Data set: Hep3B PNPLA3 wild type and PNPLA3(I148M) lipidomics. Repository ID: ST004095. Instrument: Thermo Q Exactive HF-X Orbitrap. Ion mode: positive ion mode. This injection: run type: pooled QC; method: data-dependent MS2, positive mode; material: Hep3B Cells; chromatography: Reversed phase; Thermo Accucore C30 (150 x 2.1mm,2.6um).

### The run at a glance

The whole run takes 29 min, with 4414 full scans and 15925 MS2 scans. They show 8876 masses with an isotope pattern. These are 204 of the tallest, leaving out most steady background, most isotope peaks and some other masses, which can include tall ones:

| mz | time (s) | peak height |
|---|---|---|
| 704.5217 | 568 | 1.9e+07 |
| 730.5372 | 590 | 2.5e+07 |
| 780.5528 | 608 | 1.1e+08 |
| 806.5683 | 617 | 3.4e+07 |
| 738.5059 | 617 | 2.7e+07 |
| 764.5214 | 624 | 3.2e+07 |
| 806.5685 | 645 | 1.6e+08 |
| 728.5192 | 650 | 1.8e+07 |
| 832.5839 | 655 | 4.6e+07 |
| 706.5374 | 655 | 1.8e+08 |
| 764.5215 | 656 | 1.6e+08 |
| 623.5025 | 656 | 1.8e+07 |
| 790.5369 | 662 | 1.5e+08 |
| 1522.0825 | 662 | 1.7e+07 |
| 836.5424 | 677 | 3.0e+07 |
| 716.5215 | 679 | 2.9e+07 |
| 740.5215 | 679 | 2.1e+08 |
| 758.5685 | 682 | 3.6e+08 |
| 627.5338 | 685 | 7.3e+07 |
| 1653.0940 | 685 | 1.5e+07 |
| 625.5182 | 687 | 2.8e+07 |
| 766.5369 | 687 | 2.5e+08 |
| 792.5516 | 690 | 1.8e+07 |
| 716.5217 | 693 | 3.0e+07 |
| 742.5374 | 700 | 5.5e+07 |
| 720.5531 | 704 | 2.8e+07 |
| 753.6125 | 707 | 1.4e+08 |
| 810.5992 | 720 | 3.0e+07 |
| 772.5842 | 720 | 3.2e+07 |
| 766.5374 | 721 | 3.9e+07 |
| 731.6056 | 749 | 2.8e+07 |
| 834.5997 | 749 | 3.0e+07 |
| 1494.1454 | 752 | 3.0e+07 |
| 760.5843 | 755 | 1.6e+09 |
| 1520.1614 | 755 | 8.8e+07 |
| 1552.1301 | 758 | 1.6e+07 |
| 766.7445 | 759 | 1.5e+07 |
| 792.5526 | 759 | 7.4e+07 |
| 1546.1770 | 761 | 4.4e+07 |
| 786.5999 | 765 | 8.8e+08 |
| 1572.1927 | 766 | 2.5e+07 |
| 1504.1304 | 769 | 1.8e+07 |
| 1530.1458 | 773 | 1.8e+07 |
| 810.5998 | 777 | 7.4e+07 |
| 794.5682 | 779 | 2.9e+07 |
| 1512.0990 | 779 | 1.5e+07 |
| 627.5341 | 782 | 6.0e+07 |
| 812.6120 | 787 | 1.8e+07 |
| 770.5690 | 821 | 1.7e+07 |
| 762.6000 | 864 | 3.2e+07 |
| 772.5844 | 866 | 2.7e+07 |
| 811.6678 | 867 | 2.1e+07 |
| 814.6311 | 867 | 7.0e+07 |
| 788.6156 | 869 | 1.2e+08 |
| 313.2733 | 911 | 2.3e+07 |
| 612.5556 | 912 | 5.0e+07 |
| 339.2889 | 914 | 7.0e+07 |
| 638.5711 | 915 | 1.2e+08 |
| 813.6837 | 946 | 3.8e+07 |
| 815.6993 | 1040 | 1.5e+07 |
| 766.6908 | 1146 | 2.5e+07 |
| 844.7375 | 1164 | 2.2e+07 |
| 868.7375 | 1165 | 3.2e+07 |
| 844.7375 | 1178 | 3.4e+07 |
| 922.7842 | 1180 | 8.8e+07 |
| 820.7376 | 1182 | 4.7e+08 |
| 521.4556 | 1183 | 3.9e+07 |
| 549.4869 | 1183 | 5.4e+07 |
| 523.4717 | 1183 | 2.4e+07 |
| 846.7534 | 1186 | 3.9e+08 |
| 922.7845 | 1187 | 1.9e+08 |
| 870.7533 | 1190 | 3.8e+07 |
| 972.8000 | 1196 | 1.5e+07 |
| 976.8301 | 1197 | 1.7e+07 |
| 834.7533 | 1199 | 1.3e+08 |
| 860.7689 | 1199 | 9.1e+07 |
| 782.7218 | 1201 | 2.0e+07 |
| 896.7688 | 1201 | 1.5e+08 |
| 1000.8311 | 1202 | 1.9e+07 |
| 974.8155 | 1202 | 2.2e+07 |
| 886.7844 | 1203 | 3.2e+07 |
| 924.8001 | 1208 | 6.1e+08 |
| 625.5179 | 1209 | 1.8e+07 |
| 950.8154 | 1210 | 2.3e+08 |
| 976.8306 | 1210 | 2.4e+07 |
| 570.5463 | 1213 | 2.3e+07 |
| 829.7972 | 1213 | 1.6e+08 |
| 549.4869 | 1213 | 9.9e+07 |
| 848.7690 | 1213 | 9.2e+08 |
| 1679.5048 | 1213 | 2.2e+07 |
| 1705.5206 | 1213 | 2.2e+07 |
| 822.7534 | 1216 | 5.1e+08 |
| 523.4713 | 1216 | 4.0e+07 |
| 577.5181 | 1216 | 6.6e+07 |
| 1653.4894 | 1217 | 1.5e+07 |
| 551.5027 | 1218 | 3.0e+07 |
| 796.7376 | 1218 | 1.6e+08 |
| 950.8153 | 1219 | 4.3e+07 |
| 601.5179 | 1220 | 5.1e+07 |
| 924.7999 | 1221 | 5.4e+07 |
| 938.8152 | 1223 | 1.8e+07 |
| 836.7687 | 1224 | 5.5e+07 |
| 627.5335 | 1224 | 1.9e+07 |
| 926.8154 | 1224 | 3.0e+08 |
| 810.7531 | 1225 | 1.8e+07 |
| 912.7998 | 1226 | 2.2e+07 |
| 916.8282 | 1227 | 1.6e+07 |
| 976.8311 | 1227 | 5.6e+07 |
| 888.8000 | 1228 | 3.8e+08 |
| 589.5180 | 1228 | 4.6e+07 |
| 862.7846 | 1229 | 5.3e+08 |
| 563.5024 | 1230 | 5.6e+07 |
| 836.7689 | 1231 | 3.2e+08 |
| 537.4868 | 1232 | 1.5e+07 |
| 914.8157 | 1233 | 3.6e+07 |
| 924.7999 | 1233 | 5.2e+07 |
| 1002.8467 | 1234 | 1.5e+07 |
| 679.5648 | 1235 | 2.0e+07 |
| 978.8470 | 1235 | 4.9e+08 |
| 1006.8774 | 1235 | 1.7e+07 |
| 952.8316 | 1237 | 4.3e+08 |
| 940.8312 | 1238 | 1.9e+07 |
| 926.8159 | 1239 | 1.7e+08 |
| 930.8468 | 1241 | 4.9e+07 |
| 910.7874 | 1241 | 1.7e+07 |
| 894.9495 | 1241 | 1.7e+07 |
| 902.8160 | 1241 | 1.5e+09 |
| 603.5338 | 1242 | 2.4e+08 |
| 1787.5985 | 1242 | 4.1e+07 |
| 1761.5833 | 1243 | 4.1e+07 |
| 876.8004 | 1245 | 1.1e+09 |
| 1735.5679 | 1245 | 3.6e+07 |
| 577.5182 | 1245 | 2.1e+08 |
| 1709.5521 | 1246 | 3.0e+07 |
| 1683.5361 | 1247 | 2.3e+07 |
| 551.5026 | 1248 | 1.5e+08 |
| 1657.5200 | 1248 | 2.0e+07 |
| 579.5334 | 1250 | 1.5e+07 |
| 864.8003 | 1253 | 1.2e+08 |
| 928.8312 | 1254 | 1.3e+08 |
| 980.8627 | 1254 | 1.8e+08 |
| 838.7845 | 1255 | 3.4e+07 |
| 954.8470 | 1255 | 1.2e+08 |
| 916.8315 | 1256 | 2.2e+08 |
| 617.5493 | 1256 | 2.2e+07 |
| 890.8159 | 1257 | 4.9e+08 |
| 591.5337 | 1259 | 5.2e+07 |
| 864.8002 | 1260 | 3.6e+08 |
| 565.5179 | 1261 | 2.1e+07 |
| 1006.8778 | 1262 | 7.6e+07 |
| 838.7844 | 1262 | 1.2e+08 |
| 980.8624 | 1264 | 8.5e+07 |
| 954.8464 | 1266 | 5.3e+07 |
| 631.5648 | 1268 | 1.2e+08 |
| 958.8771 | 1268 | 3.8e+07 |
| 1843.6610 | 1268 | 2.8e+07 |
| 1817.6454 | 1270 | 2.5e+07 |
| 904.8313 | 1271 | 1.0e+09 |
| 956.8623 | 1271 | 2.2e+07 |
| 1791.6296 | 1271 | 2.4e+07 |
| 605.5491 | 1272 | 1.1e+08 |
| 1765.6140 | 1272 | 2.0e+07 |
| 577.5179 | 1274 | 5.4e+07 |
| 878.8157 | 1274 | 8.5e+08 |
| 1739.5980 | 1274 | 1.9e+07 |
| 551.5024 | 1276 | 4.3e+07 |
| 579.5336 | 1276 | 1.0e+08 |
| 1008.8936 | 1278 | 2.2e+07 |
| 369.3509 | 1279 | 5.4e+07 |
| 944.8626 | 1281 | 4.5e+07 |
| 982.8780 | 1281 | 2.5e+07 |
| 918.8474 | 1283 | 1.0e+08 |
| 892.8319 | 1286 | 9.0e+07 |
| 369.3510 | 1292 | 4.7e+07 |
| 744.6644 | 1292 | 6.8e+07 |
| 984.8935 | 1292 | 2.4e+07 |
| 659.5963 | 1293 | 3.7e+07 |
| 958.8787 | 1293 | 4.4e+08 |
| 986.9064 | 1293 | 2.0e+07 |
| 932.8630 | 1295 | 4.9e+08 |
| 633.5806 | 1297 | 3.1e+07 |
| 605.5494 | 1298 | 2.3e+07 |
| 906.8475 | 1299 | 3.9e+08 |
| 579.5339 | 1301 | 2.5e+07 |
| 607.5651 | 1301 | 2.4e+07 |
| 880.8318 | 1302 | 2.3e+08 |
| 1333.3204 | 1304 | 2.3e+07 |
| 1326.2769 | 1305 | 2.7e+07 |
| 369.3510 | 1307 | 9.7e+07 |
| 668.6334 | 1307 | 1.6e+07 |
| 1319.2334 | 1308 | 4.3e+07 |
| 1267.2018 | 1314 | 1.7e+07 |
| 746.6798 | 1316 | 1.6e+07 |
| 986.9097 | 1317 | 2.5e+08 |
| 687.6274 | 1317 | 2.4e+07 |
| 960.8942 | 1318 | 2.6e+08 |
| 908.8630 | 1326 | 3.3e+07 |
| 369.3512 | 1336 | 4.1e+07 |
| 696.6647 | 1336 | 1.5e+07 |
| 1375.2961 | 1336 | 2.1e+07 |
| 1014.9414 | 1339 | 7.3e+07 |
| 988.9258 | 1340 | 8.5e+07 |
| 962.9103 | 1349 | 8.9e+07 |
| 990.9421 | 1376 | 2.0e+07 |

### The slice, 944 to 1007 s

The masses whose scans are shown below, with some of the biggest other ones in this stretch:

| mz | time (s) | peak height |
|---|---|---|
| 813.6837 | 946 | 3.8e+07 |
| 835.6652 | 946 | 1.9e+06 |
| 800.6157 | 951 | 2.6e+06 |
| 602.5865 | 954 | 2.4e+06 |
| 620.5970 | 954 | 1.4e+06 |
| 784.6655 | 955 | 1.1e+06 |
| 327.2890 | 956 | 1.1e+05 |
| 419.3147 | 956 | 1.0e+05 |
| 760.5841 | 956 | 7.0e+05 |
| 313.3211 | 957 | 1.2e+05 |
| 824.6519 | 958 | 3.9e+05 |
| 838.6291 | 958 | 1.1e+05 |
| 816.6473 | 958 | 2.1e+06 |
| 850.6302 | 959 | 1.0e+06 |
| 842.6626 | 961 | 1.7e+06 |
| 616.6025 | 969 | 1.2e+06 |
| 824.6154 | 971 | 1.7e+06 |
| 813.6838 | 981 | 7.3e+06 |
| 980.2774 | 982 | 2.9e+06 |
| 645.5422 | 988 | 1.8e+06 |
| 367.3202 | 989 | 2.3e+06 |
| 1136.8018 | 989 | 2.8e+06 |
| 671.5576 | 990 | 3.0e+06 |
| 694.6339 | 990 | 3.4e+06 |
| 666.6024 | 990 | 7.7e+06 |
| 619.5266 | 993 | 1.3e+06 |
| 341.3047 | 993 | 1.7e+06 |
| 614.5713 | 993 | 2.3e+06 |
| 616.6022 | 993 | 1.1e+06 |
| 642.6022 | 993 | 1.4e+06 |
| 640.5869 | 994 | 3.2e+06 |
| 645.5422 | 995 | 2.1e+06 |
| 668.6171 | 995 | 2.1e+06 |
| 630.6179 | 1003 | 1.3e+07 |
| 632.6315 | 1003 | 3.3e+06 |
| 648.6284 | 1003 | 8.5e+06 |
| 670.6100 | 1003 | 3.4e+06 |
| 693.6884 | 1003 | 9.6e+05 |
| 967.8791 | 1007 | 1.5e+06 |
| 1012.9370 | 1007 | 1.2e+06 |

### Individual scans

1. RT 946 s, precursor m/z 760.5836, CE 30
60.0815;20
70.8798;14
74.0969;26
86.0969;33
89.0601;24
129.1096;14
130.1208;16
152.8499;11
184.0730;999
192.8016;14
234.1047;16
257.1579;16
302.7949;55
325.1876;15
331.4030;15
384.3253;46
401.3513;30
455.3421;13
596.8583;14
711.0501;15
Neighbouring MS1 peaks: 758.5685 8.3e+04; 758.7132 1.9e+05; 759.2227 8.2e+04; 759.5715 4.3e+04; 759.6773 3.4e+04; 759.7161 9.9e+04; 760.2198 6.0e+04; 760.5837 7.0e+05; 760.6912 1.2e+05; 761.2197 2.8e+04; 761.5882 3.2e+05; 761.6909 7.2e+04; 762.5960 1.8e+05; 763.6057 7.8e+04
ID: [M+H]+ of PC 34:1, C42H82NO8P (rule-based lipid annotation).
Peak assignments:
  184.0730: C5H15NO4P+

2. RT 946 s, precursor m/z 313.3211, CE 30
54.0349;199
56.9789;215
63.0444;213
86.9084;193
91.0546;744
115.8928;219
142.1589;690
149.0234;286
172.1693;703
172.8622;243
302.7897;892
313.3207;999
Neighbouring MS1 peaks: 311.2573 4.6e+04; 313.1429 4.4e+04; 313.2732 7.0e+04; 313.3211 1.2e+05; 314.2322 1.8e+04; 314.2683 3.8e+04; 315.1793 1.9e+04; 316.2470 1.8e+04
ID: Likely formula C19H40N2O ([M+H]+, ion C19H41N2O+). Likely class: Carboxylic acids and derivatives. This scan alone may not settle the call.
Peak assignments:
  313.3207: precursor
  172.1693: C10H22NO+ loss of C9H19N
  142.1589: C9H20N+ loss of C10H21NO
  91.0546: C7H7+
  54.0349: C3H4N+

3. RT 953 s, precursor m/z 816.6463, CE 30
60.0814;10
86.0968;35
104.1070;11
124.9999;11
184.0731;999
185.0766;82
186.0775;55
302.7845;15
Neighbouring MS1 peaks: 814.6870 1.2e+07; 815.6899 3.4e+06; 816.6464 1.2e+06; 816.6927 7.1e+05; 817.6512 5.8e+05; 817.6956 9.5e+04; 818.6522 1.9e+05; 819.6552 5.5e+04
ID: Fragments are those of a phosphatidylcholine. Mass fits PC 38:1, C46H90NO8P, as [M+H]+.
Peak assignments:
  184.0731: C5H15NO4P+

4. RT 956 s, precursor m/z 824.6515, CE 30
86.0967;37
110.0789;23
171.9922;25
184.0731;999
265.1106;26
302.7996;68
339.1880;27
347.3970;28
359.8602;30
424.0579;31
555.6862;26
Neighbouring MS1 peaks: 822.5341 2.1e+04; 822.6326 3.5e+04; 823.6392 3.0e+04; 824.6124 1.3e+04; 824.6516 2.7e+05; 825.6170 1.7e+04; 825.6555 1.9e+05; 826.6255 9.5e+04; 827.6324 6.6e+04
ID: ether phosphatidylcholine; PC O-40:4; C48H90NO7P; [M+H]+.
Peak assignments:
  184.0731: C5H15NO4P+

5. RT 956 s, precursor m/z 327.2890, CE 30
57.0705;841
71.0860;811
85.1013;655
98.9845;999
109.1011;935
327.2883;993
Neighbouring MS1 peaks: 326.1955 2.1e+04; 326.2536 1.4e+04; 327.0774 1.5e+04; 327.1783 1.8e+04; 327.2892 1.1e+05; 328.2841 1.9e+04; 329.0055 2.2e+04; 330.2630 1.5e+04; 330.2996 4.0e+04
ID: Ion formula probably C20H39O3+.
Peak assignments:
  327.2883: precursor
  109.1011: C8H13+
  85.1013: C6H13+
  71.0860: C5H11+
  57.0705: C4H9+

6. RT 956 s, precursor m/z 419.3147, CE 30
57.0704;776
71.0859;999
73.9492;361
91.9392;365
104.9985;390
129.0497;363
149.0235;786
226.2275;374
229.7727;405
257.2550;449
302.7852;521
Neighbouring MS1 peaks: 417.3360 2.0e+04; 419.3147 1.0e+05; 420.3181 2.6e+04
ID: [M+H]+ of C26H42O4; a weak lead is Diisononyl phthalate, CC(C)CCCCCCOC(=O)c1ccccc1C(=O)OCCCCCCC(C)C or something close to it.

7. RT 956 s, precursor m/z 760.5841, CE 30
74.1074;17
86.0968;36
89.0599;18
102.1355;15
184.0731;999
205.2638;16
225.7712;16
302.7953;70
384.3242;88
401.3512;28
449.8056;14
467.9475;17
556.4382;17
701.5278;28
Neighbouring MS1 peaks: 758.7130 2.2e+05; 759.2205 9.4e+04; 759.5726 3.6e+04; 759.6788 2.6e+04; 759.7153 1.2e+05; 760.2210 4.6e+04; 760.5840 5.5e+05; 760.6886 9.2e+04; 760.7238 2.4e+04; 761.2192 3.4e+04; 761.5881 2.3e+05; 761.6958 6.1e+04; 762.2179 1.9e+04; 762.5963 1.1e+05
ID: Level 3: PC 34:1 | C42H82NO8P | [M+H]+.
Peak assignments:
  184.0731: C5H15NO4P+

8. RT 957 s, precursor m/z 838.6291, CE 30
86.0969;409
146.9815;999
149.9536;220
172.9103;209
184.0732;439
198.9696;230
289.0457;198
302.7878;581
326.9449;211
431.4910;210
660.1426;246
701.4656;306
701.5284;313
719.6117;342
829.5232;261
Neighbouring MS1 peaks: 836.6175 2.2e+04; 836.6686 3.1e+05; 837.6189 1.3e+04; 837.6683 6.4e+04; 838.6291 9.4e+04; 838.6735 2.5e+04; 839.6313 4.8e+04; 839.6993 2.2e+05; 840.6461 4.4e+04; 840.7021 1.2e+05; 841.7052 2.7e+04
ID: Comes out with scan 3, and together they fit one molecule, C46H90NO8P, as [M+H]+ there and [M+Na]+ here. Lipid PC 38:1 (C46H90NO8P, [M+Na]+); chains and positions are not fixed. This ion alone may not settle the call.
Peak assignments:
  719.6117: C45H84O4P+
  701.5284: C43H74O5P+
  289.0457: C9H15NaO7P+
  146.9815: C2H5NaO4P+
  86.0969: C5H12N+

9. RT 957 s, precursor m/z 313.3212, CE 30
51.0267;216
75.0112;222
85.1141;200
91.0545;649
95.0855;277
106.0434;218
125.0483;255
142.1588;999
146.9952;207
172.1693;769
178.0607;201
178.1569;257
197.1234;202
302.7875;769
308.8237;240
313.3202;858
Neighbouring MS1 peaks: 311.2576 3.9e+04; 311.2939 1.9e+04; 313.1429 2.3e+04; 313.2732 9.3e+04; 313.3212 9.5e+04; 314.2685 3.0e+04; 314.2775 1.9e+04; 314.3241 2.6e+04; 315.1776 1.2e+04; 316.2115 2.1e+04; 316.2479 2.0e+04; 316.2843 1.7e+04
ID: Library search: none. Formula: undetermined. The spectrum may be mixed.

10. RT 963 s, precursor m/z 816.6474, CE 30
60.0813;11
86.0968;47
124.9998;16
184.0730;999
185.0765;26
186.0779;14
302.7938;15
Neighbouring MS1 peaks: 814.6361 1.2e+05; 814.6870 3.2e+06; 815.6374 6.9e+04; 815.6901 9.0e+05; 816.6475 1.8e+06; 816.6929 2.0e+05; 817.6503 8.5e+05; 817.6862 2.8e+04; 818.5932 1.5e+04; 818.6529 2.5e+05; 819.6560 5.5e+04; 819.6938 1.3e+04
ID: Lipid: PC 38:1 (C46H90NO8P, [M+H]+).
Peak assignments:
  184.0730: C5H15NO4P+
  86.0968: C5H12N+

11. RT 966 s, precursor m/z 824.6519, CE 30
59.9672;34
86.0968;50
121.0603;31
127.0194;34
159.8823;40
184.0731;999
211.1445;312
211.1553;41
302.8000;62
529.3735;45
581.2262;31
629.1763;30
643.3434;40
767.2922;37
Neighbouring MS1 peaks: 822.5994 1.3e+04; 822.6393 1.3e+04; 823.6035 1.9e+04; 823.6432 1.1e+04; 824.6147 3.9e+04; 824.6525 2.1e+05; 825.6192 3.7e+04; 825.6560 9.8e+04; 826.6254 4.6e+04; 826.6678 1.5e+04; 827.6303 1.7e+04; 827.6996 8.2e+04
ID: ether phosphatidylcholine; PC O-40:4; C48H90NO7P; [M+H]+.
Peak assignments:
  184.0731: C5H15NO4P+
  86.0968: C5H12N+

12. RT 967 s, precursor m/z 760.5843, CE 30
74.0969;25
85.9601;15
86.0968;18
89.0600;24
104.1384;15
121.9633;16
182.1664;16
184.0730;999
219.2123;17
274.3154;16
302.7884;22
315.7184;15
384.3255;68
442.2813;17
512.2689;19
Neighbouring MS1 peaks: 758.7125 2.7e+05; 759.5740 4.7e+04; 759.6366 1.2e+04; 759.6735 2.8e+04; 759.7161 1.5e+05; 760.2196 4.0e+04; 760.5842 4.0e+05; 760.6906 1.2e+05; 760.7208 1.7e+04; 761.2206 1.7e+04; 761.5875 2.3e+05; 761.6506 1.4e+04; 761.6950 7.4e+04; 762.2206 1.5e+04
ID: Level 3: PC 34:1 | C42H82NO8P | [M+H]+.
Peak assignments:
  184.0730: C5H15NO4P+

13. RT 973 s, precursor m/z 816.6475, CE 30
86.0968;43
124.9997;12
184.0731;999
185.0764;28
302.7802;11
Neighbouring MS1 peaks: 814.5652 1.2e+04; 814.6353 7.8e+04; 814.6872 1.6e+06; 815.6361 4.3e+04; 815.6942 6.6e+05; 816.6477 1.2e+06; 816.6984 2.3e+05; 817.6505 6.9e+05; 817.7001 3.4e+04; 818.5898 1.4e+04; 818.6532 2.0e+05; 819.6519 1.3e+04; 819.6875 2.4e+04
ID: PC 38:1, C46H90NO8P, [M+H]+; phosphatidylcholine by its class-specific fragments.
Peak assignments:
  184.0731: C5H15NO4P+
  86.0968: C5H12N+

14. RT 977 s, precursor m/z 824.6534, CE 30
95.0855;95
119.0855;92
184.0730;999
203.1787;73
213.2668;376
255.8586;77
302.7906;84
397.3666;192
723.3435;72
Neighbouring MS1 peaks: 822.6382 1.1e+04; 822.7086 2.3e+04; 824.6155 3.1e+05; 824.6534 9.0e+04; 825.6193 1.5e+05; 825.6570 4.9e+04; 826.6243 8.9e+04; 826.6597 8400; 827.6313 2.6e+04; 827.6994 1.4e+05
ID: Likely formula C48H90NO7P ([M+H]+, ion C48H91NO7P+). This scan alone may not settle the call. The spectrum may be mixed.
Peak assignments:
  184.0730: C5H15NO4P+
  119.0855: C9H11+
  95.0855: C7H11+

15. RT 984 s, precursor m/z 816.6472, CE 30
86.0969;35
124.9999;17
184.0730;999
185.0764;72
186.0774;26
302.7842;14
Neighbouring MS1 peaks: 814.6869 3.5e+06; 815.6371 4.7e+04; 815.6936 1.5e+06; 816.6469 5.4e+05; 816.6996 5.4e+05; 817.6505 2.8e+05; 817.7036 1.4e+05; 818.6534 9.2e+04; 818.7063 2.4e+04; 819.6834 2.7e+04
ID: Level 3: PC 38:1 | C46H90NO8P | [M+H]+.
Peak assignments:
  184.0730: C5H15NO4P+

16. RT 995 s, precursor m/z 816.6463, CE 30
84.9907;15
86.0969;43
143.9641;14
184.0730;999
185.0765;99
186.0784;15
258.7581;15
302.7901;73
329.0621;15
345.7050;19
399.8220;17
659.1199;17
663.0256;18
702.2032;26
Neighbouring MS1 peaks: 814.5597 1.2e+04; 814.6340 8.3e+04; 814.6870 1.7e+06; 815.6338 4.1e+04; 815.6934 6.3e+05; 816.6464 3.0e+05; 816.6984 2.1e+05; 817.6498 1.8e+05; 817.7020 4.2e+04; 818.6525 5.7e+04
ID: Level 3: PC 38:1 | C46H90NO8P | [M+H]+.
Peak assignments:
  184.0730: C5H15NO4P+
  86.0969: C5H12N+

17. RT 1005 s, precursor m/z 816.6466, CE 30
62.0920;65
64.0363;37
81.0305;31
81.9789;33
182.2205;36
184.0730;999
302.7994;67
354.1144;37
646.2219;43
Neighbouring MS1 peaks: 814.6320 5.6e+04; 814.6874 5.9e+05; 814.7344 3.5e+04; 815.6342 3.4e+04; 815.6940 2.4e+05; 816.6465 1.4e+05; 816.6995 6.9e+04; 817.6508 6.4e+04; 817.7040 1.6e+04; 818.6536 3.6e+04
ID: PC 38:1, C46H90NO8P, [M+H]+; phosphatidylcholine by its class-specific fragments.
Peak assignments:
  184.0730: C5H15NO4P+

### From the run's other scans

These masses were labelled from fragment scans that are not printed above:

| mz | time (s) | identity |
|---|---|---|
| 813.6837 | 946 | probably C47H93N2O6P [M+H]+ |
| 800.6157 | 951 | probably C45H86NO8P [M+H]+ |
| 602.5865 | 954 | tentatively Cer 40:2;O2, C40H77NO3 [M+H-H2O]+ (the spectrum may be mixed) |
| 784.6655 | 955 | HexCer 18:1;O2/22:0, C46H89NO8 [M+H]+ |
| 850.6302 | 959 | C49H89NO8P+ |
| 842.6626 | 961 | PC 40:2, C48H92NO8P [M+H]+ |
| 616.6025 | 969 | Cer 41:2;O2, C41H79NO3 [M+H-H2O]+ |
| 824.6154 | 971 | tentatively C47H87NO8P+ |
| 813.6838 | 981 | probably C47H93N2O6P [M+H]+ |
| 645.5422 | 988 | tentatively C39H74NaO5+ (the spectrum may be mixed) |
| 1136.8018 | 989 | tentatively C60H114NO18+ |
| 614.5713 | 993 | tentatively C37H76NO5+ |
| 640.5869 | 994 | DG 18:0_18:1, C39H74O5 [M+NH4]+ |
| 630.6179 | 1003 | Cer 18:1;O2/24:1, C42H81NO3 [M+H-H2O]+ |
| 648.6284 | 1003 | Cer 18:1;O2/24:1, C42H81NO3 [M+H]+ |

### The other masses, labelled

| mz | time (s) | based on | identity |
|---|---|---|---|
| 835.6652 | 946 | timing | probably [M+Na]+ of the molecule that gives 813.6837 (C47H93N2O6P) |
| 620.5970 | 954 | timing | probably [M+H]+ of the molecule that gives 602.5865 (tentatively Cer 40:2;O2) |
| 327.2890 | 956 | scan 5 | tentatively C20H39O3+ |
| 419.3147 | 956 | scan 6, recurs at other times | tentatively Diisononyl phthalate or an isomer, C26H42O4 [M+H]+, usually a lab contaminant (perhaps background, or a peak's tail) |
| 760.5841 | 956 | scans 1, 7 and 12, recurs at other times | PC 34:1, C42H82NO8P [M+H]+ (perhaps background, or a peak's tail) |
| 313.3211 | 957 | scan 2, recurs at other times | probably C19H40N2O [M+H]+ (perhaps background, or a peak's tail) |
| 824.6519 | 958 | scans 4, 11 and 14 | PC O-40:4, C48H90NO7P [M+H]+ |
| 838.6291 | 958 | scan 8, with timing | probably [M+Na]+ of the molecule that gives 816.6473 (PC 38:1) |
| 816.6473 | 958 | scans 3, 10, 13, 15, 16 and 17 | PC 38:1, C46H90NO8P [M+H]+ |
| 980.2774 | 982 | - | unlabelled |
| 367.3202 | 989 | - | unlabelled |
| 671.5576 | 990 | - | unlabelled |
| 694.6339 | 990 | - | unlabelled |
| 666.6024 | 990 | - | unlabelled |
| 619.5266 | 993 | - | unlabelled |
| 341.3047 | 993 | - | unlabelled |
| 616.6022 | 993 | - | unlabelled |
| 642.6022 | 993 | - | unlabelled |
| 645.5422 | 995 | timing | probably [M+Na]+ of the molecule that gives 640.5869 (DG 18:0_18:1) |
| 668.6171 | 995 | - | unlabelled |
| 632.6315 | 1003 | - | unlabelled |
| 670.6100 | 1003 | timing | probably [M+Na]+ of the molecule that gives 648.6284 (Cer 18:1;O2/24:1) |
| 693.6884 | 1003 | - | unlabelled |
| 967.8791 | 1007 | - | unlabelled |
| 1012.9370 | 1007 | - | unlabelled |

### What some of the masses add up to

- At 946 s, 2 masses probably come from one molecule, C47H93N2O6P: 813.6837 [M+H]+ and 835.6652 [M+Na]+.
- At 954 s, 2 masses probably come from one molecule, tentatively Cer 40:2;O2 (C40H77NO3): 602.5865 [M+H-H2O]+ and 620.5970 [M+H]+.
- At 958 s, 2 masses probably come from one molecule, PC 38:1 (C46H90NO8P): 816.6473 [M+H]+ and 838.6291 [M+Na]+.
- At 994 s, 2 masses probably come from one molecule, DG 18:0_18:1 (C39H74O5): 640.5869 [M+NH4]+ and 645.5422 [M+Na]+.
- At 1003 s, 2 masses probably come from one molecule, Cer 18:1;O2/24:1 (C42H81NO3): 648.6284 [M+H]+ and 670.6100 [M+Na]+.